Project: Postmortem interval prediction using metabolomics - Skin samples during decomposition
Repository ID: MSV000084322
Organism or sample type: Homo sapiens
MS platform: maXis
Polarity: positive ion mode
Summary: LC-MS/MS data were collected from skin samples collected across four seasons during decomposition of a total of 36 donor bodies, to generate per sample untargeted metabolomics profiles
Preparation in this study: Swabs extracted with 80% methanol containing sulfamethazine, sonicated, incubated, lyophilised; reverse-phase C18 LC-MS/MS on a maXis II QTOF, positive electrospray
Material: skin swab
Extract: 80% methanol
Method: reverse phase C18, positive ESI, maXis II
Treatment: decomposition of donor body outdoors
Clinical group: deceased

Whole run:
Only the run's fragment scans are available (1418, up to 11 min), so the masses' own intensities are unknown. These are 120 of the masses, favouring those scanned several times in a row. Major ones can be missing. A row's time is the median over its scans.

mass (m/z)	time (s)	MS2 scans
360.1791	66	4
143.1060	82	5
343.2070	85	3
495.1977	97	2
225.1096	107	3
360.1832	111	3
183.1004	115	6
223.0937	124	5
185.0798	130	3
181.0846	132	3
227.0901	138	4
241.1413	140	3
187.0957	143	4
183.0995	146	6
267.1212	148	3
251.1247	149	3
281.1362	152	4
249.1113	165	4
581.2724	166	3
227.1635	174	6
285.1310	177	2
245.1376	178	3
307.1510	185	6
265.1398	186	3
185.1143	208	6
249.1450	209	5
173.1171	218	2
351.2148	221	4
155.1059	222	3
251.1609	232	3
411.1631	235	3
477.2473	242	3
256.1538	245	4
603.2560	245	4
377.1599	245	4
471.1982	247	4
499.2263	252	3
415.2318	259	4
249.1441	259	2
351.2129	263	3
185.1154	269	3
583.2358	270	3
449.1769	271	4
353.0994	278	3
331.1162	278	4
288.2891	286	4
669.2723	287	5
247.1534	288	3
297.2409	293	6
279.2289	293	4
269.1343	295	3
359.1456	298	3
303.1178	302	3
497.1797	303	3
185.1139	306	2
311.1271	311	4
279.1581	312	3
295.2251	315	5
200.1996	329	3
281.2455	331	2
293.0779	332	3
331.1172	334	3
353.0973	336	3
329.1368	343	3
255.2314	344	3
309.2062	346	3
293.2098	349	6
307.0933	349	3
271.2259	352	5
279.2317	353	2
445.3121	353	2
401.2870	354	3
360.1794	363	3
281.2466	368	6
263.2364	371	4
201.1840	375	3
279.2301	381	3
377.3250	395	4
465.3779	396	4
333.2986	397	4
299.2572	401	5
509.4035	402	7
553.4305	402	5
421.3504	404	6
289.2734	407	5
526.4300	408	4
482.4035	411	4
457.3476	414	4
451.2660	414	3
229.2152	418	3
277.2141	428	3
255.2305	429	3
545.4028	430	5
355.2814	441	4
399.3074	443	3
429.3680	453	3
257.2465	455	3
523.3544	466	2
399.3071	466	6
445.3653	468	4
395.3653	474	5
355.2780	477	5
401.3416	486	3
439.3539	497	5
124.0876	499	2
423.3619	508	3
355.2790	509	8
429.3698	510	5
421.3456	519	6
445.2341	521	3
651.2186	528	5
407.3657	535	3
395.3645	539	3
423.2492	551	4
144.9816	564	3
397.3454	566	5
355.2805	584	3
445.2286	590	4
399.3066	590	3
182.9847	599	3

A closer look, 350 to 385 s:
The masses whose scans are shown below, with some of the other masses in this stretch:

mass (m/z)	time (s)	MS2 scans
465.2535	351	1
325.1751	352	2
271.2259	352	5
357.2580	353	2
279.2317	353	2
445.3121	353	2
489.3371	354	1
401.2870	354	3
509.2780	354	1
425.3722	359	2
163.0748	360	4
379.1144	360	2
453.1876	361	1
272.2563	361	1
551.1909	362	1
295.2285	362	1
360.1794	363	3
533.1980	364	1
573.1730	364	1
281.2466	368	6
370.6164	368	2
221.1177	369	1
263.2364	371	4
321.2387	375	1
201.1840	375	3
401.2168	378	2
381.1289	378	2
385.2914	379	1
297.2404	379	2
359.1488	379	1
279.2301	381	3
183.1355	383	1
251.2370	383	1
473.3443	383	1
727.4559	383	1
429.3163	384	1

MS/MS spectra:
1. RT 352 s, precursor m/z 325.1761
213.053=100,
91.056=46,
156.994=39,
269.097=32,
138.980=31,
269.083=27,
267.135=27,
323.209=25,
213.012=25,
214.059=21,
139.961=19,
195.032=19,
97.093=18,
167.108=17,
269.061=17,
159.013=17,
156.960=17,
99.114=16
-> Ion formula probably C14H30O6P+. A better scan would help confirm this. Some main peaks are unassigned, so the spectrum may be mixed.

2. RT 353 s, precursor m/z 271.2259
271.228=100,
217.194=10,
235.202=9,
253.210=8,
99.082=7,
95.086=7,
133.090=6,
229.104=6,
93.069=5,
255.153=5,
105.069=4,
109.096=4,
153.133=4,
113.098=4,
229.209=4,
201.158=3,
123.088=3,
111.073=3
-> Ion formula probably C16H31O3+.

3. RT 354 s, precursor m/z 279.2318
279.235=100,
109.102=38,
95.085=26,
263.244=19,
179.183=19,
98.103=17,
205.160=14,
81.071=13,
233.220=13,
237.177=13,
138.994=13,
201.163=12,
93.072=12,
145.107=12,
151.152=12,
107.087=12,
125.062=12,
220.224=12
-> Ion formula probably C18H31O2+.

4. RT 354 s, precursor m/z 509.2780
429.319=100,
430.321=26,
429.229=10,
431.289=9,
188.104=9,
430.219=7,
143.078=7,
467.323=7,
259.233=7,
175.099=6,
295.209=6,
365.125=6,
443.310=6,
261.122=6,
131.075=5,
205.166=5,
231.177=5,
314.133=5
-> Ion formula probably C22H46NaO9S+. Another ion of the same compound would help confirm this. (p = 0.59).
Peak formulas, by exact mass:
- 429.319: C22H46NaO6+ (SO3 lost)
- 365.125: C13H26NaO8S+
- 231.177: C13H27OS+

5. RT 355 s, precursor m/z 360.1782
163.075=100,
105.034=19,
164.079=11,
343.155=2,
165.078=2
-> Tentatively Di(propylene glycol) dibenzoate, CC(COCC(C)OC(=O)c1ccccc1)OC(=O)c1ccccc1 (C20H22O5, [M+NH4]+). (p = 0.63).
Possible structures for C20H22O5 [M+NH4]+ (probability):
- 0.63 Di(propylene glycol) dibenzoate, CC(COCC(C)OC(=O)c1ccccc1)OC(=O)c1ccccc1
- 0.14 2-(2-benzoyloxypropoxy)propyl benzoate, CC(COC(=O)c1ccccc1)OCC(C)OC(=O)c1ccccc1
- 0.06 2-(1-benzoyloxypropan-2-yloxy)propyl benzoate, CC(COC(=O)c1ccccc1)OC(C)COC(=O)c1ccccc1
- 0.04 3-(3-benzoyloxypropoxy)propyl benzoate, O=C(OCCCOCCCOC(=O)c1ccccc1)c1ccccc1
- 0.13 something else
Peak formulas, by exact mass:
- 163.075: C10H11O2+
- 105.034: C7H5O+

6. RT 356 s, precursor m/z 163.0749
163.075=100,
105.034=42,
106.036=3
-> C10H11O2+; most likely C10H10O2 as [M+H]+. No structure assigned. (p = 0.84).
Possible structures for C10H10O2 [M+H]+ (probability):
- 0.35 Allyl benzoate, C=CCOC(=O)c1ccccc1
- 0.10 Benzoylacetone, CC(=O)CC(=O)c1ccccc1
- 0.04 cyclopropyl benzoate, O=C(OC1CC1)c1ccccc1
- 0.51 something else
Peak formulas, by exact mass:
- 163.075: precursor
- 105.034: C7H5O+ (C3H6O lost)

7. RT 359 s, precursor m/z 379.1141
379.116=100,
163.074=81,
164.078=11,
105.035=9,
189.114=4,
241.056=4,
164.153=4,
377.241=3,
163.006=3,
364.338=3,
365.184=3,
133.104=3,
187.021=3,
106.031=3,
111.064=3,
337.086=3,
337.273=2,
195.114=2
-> Ion formula probably C20H20NaO6+. A better scan would help confirm this. (p = 0.77)

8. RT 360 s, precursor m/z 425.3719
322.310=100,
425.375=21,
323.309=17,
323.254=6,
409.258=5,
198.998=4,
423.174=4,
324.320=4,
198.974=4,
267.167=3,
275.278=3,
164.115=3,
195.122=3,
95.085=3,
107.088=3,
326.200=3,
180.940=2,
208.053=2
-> [M+H]+ of C25H48N2O3; a weak lead is CCCCCCCCC=CCCCCCCCC(=O)NCCC[N+](C)(C)CC(=O)[O-] or something close to it. (p = 0.64).
Peak formulas, by exact mass:
- 425.375: precursor
- 323.309: C20H39N2O+
- 322.310: C21H40NO+

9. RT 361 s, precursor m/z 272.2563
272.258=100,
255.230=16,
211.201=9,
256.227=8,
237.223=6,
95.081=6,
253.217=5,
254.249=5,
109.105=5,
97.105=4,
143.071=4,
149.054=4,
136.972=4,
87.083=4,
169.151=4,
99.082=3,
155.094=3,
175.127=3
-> [M+H]+ of C16H33NO2; a weak lead is Myristoyl Ethanolamide, CCCCCCCCCCCCCC(=O)NCCO or something close to it.

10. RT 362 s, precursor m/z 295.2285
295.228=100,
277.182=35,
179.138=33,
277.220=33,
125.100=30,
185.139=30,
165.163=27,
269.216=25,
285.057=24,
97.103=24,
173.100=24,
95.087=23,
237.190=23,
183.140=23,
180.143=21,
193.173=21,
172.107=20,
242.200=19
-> The ion is C18H31O3+. A better scan would help confirm this. Some main peaks are unassigned, so the spectrum may be mixed.

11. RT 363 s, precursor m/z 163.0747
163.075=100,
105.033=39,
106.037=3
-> The ion is C10H11O2+. (p = 1.00).
Possible structures (probability):
- 0.38 Allyl benzoate, C=CCOC(=O)c1ccccc1 as [M+H]+
- 0.11 Benzoylacetone, CC(=O)CC(=O)c1ccccc1 as [M+H]+
- 0.06 3-hydroxypropyl benzoate, O=C(OCCCO)c1ccccc1 as [M+H-H2O]+
- 0.45 something else
Peak formulas, by exact mass:
- 163.075: precursor
- 105.033: C7H5O+ (C3H6O lost)

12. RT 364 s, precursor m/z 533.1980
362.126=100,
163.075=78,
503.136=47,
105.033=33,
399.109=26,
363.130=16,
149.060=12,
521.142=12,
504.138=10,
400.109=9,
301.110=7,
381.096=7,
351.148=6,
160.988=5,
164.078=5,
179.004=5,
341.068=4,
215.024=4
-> Tentatively C#CCN(Cc1cc2c(=O)[nH]c(C)nc2cc1C)c1ccc(C(=O)NC(CCc2nn[nH]n2)C(=O)O)c(F)c1 (C26H25FN8O4, [M+H]+). A better scan would help confirm this. (p = 0.68).
Possible structures for C26H25FN8O4 [M+H]+ (probability):
- 0.68 C#CCN(Cc1cc2c(=O)[nH]c(C)nc2cc1C)c1ccc(C(=O)NC(CCc2nn[nH]n2)C(=O)O)c(F)c1
- 0.32 something else

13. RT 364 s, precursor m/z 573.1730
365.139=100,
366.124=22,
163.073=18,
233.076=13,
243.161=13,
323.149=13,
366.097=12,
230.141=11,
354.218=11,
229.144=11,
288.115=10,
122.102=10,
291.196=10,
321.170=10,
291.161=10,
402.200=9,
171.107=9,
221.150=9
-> C30H30NaO10+; most likely C30H30O10 as [M+Na]+. No structure assigned. A better scan would help confirm this. (p = 0.71).
Possible structures for C30H30O10 [M+Na]+ (probability):
- 0.13 O=C(OCCOCCOC(=O)c1ccccc1C(=O)OCCOCCOC(=O)c1ccccc1)c1ccccc1 (in silico)
- 0.87 something else
Peak formulas, by exact mass:
- 291.161: C17H23O4+
- 229.144: C12H21O4+
- 163.073: C8H12NaO2+

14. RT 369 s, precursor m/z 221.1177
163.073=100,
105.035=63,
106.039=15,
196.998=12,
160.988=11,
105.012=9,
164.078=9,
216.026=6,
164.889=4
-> The ion is C13H17O3+. A better scan would help confirm this. Some main peaks are unassigned, so the spectrum may be mixed.

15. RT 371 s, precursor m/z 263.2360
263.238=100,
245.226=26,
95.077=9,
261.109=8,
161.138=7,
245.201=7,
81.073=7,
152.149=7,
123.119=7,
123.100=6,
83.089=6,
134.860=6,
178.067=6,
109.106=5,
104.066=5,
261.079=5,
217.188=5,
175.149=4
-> Ion formula probably C18H31O+.

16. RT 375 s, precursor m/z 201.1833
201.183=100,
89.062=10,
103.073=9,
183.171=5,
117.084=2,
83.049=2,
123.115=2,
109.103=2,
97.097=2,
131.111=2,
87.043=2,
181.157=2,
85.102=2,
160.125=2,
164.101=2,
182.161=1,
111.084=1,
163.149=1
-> C12H25O2+; most likely C12H24O2 as [M+H]+. No structure assigned.

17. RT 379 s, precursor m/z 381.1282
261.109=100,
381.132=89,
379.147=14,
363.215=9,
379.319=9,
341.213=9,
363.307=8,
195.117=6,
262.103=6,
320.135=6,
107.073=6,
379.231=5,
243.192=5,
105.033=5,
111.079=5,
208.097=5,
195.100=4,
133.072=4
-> Ion formula probably C20H22NaO6+. A better scan would help confirm this. (p = 0.83).
Peak formulas, by exact mass:
- 381.132: precursor
- 195.117: C15H15+
- 105.033: C7H5O+

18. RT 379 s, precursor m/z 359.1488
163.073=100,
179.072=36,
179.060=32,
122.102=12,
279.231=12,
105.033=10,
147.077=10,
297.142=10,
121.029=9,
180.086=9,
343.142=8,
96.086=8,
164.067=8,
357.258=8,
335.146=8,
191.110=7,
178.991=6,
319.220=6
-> C20H23O6+; most likely C20H22O6 as [M+H]+. No structure assigned. Some main peaks are unassigned, so the spectrum may be mixed.

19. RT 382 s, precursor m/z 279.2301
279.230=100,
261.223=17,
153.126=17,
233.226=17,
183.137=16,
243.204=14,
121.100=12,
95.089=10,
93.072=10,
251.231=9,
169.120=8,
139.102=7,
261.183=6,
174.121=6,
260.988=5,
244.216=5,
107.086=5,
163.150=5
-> Ion formula probably C18H31O2+.

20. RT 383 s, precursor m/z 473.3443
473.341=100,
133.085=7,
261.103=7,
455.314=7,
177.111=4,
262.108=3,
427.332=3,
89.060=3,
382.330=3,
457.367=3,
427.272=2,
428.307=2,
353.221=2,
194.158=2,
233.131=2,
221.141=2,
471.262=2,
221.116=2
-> Low-mass fragments fit 89.060 C4H9O2+. Often a marker: 89.060 (polyethylene glycol unit); isomers are possible.

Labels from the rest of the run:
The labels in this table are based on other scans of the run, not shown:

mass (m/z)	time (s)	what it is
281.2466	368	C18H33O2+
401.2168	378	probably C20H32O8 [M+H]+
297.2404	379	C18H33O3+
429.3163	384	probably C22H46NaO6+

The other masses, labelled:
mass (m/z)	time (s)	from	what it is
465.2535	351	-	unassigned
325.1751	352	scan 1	tentatively C14H30O6P+ (the spectrum may be mixed)
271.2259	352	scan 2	tentatively C16H31O3+
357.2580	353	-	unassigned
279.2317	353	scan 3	tentatively C18H31O2+
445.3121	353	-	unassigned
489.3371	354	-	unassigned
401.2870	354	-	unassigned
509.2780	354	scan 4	tentatively C22H46NaO9S+
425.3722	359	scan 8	tentatively CCCCCCCCC=CCCCCCCCC(=O)NCCC[N+](C)(C)CC(=O)[O-] or an isomer, C25H48N2O3 [M+H]+, usually a lab contaminant
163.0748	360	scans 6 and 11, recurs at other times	probably C10H10O2 [M+H]+ (perhaps background, or a peak's tail)
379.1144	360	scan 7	tentatively C20H20NaO6+
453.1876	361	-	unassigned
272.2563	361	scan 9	tentatively Myristoyl Ethanolamide or an isomer, C16H33NO2 [M+H]+
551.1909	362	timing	probably [M+H]+ of the molecule that gives 573.1730 (C30H30O10)
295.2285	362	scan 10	probably C18H31O3+ (the spectrum may be mixed)
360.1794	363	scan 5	tentatively Di(propylene glycol) dibenzoate, C20H22O5 [M+NH4]+, usually a lab contaminant
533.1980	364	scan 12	tentatively C#CCN(Cc1cc2c(=O)[nH]c(C)nc2cc1C)c1ccc(C(=O)NC(CCc2nn[nH]n2)C(=O)O)c(F)c1, C26H25FN8O4 [M+H]+
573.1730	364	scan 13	probably C30H30O10 [M+Na]+
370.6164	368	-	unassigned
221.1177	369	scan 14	probably C13H17O3+ (the spectrum may be mixed)
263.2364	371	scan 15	tentatively C18H31O+
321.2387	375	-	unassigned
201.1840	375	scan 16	probably C12H24O2 [M+H]+
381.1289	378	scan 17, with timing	probably [M+Na]+ of the molecule that gives 359.1488 (C20H22O6)
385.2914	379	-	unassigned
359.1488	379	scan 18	probably C20H22O6 [M+H]+ (the spectrum may be mixed)
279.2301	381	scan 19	tentatively C18H31O2+
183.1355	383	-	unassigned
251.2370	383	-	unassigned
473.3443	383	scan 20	unassigned
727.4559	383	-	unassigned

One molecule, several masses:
- At 364 s, 2 masses probably come from one molecule, C30H30O10: 573.1730 [M+Na]+ and 551.1909 [M+H]+.
- At 379 s, 2 masses probably come from one molecule, C20H22O6: 359.1488 [M+H]+ and 381.1289 [M+Na]+.